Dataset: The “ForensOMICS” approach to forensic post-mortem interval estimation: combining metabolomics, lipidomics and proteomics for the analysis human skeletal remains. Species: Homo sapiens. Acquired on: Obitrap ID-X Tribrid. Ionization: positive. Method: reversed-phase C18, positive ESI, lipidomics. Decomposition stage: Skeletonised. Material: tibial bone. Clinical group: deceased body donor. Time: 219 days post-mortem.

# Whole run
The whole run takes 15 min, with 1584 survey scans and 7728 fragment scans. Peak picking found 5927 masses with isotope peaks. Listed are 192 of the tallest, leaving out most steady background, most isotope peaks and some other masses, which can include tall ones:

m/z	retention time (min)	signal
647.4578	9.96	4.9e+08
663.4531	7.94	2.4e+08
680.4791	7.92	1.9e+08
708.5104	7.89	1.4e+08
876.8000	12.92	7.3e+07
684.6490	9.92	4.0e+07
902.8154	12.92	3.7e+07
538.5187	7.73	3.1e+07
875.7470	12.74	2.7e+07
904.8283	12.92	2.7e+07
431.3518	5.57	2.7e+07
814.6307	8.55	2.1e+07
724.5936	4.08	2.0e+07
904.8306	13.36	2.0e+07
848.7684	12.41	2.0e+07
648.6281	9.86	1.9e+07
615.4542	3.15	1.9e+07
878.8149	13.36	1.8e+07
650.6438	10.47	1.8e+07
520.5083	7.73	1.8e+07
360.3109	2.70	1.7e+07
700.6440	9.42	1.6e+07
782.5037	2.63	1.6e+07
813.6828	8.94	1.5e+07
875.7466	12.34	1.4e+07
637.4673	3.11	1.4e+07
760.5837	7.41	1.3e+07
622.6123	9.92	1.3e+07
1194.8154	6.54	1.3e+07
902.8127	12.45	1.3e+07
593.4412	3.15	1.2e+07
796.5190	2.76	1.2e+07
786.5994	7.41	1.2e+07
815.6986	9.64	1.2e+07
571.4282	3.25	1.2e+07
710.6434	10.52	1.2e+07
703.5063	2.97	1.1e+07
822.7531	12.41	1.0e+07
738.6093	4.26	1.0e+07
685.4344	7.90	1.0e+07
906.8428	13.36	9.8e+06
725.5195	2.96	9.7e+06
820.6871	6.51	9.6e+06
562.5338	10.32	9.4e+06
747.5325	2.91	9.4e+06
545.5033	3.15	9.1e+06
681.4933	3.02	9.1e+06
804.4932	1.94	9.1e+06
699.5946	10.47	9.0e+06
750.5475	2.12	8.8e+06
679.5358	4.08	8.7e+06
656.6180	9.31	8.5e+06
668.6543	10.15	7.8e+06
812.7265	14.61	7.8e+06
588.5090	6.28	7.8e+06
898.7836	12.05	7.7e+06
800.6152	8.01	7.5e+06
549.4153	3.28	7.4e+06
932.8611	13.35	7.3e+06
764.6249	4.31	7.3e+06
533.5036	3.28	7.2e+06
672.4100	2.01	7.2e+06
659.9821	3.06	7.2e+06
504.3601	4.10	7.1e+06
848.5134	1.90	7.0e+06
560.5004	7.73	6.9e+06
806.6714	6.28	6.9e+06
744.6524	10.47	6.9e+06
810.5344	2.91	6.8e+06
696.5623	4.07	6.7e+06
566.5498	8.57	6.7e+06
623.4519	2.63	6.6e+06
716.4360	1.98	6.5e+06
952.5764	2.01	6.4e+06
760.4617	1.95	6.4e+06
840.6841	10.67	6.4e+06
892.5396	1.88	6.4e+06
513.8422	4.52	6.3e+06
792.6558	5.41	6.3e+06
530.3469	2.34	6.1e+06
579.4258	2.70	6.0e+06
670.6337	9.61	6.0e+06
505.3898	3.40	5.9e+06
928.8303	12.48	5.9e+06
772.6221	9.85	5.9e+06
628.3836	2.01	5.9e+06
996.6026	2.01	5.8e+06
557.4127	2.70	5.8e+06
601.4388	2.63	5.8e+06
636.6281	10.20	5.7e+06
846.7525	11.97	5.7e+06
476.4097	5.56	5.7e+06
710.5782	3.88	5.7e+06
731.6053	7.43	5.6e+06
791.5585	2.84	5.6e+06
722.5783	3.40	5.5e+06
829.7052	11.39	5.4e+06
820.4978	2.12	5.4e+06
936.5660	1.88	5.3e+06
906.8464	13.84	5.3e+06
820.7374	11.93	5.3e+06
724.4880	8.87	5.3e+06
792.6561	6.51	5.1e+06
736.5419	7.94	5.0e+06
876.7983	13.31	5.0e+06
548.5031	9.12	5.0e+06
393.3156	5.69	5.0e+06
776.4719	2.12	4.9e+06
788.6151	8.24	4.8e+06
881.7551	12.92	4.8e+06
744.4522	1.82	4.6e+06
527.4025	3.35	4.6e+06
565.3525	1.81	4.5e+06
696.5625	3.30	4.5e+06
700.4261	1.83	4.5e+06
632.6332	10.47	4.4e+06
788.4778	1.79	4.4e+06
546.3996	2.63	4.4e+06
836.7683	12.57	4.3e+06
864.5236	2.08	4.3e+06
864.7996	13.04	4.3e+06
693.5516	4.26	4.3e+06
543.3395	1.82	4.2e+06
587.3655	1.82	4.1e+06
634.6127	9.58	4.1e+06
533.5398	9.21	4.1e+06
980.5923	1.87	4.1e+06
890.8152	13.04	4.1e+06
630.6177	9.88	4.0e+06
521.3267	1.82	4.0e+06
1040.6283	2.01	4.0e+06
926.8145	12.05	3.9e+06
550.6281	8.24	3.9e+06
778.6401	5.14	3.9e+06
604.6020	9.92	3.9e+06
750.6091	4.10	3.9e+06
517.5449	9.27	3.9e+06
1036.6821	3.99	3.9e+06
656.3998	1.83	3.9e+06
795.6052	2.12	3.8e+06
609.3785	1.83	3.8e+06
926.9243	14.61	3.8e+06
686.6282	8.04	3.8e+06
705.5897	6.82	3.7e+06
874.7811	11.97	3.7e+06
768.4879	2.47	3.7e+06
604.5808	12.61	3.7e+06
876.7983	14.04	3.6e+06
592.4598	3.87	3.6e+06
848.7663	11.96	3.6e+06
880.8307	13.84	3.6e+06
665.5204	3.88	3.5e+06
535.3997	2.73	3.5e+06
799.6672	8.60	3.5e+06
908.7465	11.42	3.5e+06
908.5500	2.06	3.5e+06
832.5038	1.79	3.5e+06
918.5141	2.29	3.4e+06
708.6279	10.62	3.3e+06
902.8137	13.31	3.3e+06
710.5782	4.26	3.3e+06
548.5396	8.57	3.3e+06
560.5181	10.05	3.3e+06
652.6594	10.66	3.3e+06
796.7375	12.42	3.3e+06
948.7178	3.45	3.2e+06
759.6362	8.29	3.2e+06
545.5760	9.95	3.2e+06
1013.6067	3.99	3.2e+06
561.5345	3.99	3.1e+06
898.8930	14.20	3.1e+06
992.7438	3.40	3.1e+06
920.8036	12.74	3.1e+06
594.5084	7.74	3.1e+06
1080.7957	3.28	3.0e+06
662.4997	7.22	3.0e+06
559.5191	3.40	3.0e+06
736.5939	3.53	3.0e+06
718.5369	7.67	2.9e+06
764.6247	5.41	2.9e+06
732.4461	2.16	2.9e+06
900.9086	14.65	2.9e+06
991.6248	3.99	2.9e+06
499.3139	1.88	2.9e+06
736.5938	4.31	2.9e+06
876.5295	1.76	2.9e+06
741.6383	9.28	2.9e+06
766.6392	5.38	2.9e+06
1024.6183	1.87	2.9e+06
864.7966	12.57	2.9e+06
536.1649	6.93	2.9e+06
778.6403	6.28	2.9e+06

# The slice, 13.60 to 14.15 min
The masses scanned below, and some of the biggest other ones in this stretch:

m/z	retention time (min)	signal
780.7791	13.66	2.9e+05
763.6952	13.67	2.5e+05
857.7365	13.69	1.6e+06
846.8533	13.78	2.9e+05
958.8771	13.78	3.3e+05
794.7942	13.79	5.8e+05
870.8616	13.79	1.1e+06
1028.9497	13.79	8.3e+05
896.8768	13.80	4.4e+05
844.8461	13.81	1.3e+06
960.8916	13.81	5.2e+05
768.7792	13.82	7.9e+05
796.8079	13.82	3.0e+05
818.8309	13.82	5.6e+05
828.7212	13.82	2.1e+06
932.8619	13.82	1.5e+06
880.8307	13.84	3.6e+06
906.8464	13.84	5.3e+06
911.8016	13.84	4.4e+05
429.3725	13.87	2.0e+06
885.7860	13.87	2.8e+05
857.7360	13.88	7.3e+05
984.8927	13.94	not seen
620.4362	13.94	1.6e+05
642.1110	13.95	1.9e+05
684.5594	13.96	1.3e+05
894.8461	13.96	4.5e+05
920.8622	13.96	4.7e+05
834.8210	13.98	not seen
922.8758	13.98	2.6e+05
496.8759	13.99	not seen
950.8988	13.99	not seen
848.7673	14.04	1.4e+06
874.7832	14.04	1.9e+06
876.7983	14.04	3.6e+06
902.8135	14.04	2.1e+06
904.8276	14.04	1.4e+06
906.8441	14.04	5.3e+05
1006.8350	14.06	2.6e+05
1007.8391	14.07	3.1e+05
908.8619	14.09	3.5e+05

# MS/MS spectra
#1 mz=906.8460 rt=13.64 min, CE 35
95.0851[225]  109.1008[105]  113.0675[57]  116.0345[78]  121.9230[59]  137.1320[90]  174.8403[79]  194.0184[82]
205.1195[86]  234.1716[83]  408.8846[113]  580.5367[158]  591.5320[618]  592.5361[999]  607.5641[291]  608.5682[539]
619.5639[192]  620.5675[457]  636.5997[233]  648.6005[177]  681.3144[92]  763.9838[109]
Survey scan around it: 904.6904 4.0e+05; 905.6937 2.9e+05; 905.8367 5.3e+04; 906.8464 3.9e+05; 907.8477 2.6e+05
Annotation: [M+NH4]+ of TG 54:1, C57H108O6 (rule-based lipid annotation).

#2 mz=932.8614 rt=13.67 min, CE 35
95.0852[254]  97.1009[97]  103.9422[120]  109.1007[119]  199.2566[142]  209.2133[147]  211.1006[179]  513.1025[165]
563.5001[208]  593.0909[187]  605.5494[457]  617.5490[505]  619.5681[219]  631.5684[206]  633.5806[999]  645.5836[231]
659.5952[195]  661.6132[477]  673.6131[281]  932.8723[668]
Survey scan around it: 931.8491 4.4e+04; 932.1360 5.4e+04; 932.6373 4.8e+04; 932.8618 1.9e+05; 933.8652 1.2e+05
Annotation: Assigned ions: 661.6132 C43H81O4+, 633.5806 C41H77O4+, 617.5490 C40H73O4+. [M+NH4]+ of TG 56:2, C59H110O6 (rule-based lipid annotation).

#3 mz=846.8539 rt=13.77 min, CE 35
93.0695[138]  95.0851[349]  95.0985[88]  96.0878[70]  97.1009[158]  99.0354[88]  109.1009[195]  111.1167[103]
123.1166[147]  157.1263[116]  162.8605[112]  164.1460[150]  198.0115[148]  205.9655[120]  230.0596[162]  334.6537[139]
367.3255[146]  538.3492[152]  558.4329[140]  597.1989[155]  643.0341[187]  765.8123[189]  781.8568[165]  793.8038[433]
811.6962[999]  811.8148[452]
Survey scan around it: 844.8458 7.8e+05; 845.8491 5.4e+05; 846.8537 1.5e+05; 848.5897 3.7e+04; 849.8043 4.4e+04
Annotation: Neutral losses: H2O + NH3 to 811.8148. Best ion formula, uncertain: C56H110NO3+. The selected precursor is its M+2 isotope peak.

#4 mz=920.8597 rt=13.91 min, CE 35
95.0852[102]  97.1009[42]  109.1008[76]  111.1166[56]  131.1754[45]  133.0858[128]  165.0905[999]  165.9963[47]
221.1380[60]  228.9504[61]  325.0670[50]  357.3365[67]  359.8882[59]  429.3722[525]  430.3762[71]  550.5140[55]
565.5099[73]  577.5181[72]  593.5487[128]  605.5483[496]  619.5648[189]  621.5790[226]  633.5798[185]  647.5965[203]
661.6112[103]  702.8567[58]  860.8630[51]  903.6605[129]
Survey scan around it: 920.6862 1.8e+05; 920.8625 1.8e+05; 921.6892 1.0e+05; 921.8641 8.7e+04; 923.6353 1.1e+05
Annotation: Fragments: 605.5483 C39H73O4+, 429.3722 C29H49O2+, 165.0905 C10H13O2+. Lipid: TG 55:1 (C58H110O6, [M+NH4]+).

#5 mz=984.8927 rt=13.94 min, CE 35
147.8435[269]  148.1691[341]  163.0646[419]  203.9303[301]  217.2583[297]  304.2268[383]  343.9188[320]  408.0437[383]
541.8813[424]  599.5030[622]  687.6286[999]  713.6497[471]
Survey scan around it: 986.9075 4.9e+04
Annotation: Assigned ions: 687.6286 C45H83O4+, 599.5030 C39H67O4+. Ion formula C63H118NO6+; adduct and structure open.

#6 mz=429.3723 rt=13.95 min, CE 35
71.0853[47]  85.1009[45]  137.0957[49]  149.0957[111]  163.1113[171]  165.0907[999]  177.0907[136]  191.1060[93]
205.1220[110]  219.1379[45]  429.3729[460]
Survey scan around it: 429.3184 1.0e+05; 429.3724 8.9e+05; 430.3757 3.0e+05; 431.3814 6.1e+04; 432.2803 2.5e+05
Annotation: Fragments: 177.0907 C11H13O2+, 165.0907 C10H13O2+, 163.1113 C11H15O+. Ion formula C29H49O2+; adduct and structure open. Likely class: Prenol lipids.

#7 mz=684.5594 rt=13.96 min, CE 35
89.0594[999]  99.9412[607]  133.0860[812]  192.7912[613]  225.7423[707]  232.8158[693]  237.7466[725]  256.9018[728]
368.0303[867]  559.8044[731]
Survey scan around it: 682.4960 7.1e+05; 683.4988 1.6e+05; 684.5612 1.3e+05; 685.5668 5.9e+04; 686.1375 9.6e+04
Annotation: Reads as inorganic or metal-containing ion.

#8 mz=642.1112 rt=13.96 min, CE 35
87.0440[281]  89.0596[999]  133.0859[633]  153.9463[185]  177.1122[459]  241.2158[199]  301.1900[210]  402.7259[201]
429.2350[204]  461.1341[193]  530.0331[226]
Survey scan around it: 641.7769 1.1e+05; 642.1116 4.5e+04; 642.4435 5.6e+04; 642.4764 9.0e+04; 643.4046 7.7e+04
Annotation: Low-mass fragments fit 89.0596 C4H9O2+, 87.0440 C4H7O2+. Often a marker: 89.0596 (polyethylene glycol unit); isomers are possible. The spectrum may be mixed.

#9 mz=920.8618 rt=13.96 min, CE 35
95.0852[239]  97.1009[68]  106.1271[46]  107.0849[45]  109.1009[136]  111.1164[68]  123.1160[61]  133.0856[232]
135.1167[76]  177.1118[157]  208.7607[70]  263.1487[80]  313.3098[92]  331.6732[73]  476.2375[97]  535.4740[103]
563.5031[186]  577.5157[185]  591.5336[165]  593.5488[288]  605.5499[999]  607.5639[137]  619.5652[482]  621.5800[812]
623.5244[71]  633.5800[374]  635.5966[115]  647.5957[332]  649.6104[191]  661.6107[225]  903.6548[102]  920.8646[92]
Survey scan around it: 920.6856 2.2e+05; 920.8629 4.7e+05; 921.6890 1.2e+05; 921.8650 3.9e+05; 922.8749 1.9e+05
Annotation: Fragments: 647.5957 C42H79O4+, 633.5800 C41H77O4+, 621.5800 C40H77O4+, 619.5652 C40H75O4+, 605.5499 C39H73O4+, 593.5488 C38H73O4+. Lipid: TG 55:1 (C58H110O6, [M+NH4]+).

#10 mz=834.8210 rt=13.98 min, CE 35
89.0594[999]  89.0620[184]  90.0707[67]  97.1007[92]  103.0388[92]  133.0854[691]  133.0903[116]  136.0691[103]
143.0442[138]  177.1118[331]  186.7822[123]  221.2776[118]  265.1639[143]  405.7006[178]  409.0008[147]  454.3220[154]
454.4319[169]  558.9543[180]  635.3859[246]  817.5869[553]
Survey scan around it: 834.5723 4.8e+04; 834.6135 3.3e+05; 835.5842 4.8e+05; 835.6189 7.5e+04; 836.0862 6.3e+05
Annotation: Low-mass fragments fit 143.0442 C5H7N2O3+, 103.0388 C4H7O3+, 97.1007 C7H13+, 89.0594 C4H9O2+. Often a marker: 89.0594 (polyethylene glycol unit); isomers are possible.

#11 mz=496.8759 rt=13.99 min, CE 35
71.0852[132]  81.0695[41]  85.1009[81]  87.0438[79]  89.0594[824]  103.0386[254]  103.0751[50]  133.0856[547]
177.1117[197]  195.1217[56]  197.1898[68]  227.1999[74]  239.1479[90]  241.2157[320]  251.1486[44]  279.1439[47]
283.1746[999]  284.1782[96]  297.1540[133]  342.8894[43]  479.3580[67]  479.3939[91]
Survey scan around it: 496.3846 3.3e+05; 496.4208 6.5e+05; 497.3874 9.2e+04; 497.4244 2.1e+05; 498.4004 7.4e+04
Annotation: Low-mass fragments fit 103.0386 C4H7O3+, 89.0594 C4H9O2+, 87.0438 C4H7O2+, 85.1009 C6H13+, 71.0852 C5H11+. Often a marker: 89.0594 (polyethylene glycol unit); isomers are possible.

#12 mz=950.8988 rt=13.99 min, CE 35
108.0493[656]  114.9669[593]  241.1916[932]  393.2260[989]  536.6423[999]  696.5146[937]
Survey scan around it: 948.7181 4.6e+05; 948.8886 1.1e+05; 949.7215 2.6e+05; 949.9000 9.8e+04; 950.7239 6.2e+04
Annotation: Best ion formula, uncertain: C60H118NO6+. The selected precursor is its M+2 isotope peak.

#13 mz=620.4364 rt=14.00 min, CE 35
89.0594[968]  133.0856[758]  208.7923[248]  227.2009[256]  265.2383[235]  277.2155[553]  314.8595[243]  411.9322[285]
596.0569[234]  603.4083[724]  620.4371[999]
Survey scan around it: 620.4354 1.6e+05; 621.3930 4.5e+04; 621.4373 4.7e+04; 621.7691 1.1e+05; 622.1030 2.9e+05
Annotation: Fragments: 603.4083 C32H59O10+, 277.2155 C18H29O2+, 227.2009 C14H27O2+, 89.0594 C4H9O2+. Ion formula C32H62NO10+; adduct and structure open.

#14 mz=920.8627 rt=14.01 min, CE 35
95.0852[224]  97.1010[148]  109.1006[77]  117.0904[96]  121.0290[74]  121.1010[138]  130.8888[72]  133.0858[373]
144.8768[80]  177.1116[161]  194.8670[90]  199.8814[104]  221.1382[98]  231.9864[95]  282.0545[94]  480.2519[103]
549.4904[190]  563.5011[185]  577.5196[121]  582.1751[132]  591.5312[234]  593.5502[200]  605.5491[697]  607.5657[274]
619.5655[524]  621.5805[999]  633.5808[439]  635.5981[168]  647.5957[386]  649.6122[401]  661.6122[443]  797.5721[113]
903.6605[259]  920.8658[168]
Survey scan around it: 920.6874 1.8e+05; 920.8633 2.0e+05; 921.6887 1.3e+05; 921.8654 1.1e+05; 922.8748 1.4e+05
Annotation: Peaks explained: 621.5805 C40H77O4+, 605.5491 C39H73O4+. Lipid: TG 55:1 (C58H110O6, [M+NH4]+).

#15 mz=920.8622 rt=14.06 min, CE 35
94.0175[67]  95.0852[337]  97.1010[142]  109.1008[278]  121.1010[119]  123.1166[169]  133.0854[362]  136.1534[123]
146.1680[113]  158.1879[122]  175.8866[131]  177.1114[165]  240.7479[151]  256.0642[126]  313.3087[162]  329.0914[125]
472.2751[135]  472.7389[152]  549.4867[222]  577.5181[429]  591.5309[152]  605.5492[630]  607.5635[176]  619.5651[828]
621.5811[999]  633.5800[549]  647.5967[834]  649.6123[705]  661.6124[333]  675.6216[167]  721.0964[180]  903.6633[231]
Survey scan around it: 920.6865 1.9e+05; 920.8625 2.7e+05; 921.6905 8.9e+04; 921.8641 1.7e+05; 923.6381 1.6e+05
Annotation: Assigned product ions: 647.5967 C42H79O4+, 621.5811 C40H77O4+, 619.5651 C40H75O4+. Lipid: TG 55:1 (C58H110O6, [M+NH4]+). Only the total of carbons and double bonds is known.

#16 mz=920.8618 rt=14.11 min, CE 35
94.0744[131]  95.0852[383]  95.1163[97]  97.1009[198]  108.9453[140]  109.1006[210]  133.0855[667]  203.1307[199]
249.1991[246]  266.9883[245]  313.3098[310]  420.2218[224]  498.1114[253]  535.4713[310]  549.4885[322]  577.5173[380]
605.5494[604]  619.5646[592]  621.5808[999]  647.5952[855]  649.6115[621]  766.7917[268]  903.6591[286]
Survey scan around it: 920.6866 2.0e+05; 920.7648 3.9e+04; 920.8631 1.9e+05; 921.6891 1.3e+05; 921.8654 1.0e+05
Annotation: Assigned ions: 649.6115 C42H81O4+, 647.5952 C42H79O4+, 621.5808 C40H77O4+. Likely formula C58H110O6 ([M+NH4]+, ion C58H114NO6+). Likely class: Glycerolipids.

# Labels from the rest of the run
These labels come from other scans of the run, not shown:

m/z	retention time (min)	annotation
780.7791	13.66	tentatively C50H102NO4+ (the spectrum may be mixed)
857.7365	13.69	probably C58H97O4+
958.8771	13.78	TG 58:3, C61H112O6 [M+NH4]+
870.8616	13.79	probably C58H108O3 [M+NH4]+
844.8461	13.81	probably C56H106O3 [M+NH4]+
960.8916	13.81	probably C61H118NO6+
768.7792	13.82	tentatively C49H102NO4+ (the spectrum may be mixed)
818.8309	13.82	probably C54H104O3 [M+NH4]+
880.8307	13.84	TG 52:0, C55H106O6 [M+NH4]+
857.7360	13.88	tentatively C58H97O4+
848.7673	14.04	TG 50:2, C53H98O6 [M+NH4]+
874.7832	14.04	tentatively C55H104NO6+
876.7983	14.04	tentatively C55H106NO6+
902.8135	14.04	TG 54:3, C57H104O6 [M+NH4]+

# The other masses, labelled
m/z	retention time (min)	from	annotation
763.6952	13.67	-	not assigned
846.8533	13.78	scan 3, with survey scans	probably an isotope peak of 844.8461
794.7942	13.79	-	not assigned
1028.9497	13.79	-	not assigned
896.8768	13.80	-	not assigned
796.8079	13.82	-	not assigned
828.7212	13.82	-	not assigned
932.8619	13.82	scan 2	TG 56:2, C59H110O6 [M+NH4]+
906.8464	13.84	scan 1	TG 54:1, C57H108O6 [M+NH4]+
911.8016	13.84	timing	probably [M+Na]+ of the molecule that gives 906.8464 (TG 54:1)
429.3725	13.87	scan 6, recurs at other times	C29H49O2+ (perhaps background, or a peak's tail)
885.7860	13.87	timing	probably [M+Na]+ of the molecule that gives 880.8307 (TG 52:0)
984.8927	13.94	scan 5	probably C63H118NO6+ (not in the survey scan, so doubtful)
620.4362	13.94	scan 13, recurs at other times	C32H62NO10+ (perhaps background, or a peak's tail)
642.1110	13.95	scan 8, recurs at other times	not assigned (perhaps background, or a peak's tail)
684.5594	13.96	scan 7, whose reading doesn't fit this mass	not assigned
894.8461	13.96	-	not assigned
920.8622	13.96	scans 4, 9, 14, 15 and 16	TG 55:1, C58H110O6 [M+NH4]+
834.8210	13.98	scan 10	not assigned
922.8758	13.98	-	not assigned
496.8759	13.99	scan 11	not assigned
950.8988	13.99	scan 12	perhaps an isotope peak of C60H118NO6+ (not in the survey scan, so doubtful)
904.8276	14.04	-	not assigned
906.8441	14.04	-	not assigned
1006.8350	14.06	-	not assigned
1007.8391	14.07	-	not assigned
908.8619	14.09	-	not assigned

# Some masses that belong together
- At 13.84 min, 2 masses probably come from one molecule, TG 54:1 (C57H108O6): 906.8464 [M+NH4]+ and 911.8016 [M+Na]+.
- At 13.84 min, 2 masses probably come from one molecule, TG 52:0 (C55H106O6): 880.8307 [M+NH4]+ and 885.7860 [M+Na]+.